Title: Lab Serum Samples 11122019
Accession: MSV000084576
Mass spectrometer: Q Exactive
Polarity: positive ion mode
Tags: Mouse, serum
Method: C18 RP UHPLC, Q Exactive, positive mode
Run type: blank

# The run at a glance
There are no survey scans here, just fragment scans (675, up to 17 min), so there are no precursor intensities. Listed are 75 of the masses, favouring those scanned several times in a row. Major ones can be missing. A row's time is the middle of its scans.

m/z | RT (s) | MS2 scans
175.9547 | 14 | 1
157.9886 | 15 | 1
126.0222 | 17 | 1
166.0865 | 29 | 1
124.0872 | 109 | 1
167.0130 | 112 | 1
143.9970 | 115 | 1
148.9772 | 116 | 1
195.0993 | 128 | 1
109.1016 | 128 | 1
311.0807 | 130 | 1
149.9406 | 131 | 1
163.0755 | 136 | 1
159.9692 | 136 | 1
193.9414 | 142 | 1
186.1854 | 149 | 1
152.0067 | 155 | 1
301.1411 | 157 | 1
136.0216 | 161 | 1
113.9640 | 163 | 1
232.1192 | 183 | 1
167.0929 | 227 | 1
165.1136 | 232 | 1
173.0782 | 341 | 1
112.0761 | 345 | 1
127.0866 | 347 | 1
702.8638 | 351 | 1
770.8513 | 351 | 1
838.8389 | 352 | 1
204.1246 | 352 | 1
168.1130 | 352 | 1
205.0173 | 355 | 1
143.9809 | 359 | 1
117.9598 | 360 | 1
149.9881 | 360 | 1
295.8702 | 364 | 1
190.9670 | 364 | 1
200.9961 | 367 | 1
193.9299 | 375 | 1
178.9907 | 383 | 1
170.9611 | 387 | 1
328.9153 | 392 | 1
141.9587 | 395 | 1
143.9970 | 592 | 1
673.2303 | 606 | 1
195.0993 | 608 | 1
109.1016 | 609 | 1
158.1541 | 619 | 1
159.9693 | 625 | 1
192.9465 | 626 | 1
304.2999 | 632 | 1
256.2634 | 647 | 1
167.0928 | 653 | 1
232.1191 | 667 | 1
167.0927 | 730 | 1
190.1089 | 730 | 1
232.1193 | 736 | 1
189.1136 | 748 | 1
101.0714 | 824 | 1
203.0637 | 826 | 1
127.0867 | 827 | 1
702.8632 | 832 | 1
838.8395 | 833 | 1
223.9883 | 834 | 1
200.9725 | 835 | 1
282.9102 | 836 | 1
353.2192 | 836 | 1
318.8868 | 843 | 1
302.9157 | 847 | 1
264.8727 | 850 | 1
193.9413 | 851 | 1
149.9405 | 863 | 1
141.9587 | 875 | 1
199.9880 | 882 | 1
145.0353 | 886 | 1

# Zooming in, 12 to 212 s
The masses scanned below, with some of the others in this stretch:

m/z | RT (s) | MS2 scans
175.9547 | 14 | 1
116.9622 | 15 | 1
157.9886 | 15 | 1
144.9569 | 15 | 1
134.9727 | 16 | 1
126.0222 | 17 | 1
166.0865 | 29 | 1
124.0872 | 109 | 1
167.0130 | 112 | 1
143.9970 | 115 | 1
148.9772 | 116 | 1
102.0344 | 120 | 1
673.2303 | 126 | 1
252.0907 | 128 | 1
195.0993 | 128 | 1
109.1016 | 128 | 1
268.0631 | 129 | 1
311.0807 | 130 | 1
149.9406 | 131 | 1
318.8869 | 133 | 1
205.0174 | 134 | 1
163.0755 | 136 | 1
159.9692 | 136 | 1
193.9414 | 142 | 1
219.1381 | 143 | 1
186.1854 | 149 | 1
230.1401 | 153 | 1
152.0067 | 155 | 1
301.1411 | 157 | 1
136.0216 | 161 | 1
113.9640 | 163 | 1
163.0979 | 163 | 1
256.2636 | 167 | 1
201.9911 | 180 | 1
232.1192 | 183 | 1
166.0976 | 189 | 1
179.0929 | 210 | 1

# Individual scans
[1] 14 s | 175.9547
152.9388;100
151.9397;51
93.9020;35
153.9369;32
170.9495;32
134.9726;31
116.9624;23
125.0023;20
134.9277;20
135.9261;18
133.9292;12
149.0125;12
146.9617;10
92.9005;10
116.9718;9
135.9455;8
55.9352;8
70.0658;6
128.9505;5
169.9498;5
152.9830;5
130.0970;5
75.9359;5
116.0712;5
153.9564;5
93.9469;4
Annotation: Likely inorganic or metal-containing ion.

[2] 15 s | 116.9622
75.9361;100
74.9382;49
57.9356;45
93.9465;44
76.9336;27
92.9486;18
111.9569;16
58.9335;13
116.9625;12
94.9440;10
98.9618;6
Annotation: Likely inorganic or metal-containing ion.

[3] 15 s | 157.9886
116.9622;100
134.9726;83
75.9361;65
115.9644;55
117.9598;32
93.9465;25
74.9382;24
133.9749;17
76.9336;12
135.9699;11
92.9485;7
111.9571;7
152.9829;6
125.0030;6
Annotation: Likely inorganic or metal-containing ion.

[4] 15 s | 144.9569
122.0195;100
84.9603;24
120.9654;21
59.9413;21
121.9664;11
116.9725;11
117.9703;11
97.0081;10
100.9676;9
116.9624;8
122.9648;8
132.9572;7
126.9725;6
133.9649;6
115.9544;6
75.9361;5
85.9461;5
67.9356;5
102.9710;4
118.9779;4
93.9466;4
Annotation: Likely inorganic or metal-containing ion.

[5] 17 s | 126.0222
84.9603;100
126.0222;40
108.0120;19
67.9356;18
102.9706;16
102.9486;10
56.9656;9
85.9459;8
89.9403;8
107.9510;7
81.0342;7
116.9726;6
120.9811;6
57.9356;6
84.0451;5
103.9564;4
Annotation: Best structure, with high confidence: Taurine, NCCS(=O)(=O)O (C2H7NO3S, [M+H]+). Some main peaks are unassigned, so the spectrum may be mixed.

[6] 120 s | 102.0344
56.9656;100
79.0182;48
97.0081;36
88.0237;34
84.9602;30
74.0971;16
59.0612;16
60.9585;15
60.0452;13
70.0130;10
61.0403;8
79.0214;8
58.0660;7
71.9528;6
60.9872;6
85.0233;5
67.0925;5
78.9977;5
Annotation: Not annotated.

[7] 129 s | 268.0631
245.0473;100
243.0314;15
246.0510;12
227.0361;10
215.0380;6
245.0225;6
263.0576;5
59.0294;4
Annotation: Likely iron adduct ion: FeC11H18NO3+.

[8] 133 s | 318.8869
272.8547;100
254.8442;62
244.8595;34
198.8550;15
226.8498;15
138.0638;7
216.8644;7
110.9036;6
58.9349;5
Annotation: Likely inorganic or metal-containing ion.

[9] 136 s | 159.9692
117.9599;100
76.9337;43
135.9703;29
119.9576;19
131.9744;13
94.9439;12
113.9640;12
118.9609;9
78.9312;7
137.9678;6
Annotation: Likely inorganic or metal-containing ion.

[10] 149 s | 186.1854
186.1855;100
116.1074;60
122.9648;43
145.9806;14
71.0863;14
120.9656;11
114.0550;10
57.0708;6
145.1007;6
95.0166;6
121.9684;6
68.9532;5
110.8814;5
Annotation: C11H24NO+; most likely C11H23NO as [M+H]+. No structure assigned.

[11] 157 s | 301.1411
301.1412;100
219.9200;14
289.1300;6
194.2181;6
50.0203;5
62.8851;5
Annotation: Tentative composition C16H22NaO4+.

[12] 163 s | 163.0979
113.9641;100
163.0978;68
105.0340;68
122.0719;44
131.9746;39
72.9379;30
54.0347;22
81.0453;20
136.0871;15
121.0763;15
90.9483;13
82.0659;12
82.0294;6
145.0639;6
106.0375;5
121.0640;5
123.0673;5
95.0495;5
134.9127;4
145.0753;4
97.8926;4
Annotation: Tentative composition C8H11N4+. Some main peaks are unassigned, so the spectrum may be mixed.

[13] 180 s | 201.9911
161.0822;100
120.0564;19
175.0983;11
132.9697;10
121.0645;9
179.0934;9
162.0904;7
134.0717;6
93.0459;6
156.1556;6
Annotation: Not annotated.

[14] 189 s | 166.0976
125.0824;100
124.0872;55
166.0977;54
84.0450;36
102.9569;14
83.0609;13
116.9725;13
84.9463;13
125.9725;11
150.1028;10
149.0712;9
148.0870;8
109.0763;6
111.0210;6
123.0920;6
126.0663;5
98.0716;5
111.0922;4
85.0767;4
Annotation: C8H12N3O+; most likely C8H11N3O as [M+H]+. No structure assigned.

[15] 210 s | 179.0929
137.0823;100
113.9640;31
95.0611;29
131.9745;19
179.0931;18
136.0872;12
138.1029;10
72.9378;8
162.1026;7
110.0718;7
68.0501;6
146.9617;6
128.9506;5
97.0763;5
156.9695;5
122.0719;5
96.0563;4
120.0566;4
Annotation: Tentative composition C8H11N4O+.
Assigned peaks:
- 68.0501 = C4H6N+ loss of C4H5N3O
- 95.0611 = C5H7N2+ loss of C3H4N2O
- 96.0563 = C4H6N3+ loss of C4H5NO
- 97.0763 = C5H9N2+ loss of C3H2N2O
- 110.0718 = C5H8N3+ loss of C3H3NO
- 120.0566 = C6H6N3+ loss of C2H5NO
- 122.0719 = C6H8N3+ loss of C2H3NO
- 136.0872 = C7H10N3+ loss of HNCO
- 137.0823 = C6H9N4+ loss of C2H2O
- 179.0931 = C8H11N4O+ (precursor)

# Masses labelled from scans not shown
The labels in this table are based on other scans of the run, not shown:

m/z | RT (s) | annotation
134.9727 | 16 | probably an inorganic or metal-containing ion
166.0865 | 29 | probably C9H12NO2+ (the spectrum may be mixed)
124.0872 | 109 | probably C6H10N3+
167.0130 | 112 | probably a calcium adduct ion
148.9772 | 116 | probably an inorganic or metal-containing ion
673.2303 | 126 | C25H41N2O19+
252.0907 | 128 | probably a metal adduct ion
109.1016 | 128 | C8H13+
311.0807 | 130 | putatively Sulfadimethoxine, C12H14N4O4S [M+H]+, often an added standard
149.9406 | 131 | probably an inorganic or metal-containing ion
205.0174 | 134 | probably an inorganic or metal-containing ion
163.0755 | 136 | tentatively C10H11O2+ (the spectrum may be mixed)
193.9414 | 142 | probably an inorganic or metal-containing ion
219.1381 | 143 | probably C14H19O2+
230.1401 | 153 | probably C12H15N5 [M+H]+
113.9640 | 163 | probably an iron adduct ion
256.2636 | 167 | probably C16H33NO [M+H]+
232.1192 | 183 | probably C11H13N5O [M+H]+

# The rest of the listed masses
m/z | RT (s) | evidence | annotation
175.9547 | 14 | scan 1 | probably an inorganic or metal-containing ion
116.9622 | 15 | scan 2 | probably an inorganic or metal-containing ion
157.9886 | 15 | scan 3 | probably an inorganic or metal-containing ion
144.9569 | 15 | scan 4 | probably an inorganic or metal-containing ion
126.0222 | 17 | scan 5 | likely Taurine, C2H7NO3S [M+H]+ (the spectrum may be mixed)
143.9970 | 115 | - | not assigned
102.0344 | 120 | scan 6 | not assigned
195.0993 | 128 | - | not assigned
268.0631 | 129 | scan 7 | probably an iron adduct ion
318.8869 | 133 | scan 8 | probably an inorganic or metal-containing ion
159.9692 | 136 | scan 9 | probably an inorganic or metal-containing ion
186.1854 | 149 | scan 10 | probably C11H23NO [M+H]+
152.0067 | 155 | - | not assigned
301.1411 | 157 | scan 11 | tentatively C16H22NaO4+
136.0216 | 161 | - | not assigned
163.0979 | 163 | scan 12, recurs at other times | tentatively C8H11N4+ (the spectrum may be mixed) (perhaps background, or a peak's tail)
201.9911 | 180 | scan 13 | not assigned
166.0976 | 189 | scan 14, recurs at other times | probably C8H11N3O [M+H]+ (perhaps background, or a peak's tail)
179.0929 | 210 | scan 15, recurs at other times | tentatively C8H11N4O+ (perhaps background, or a peak's tail)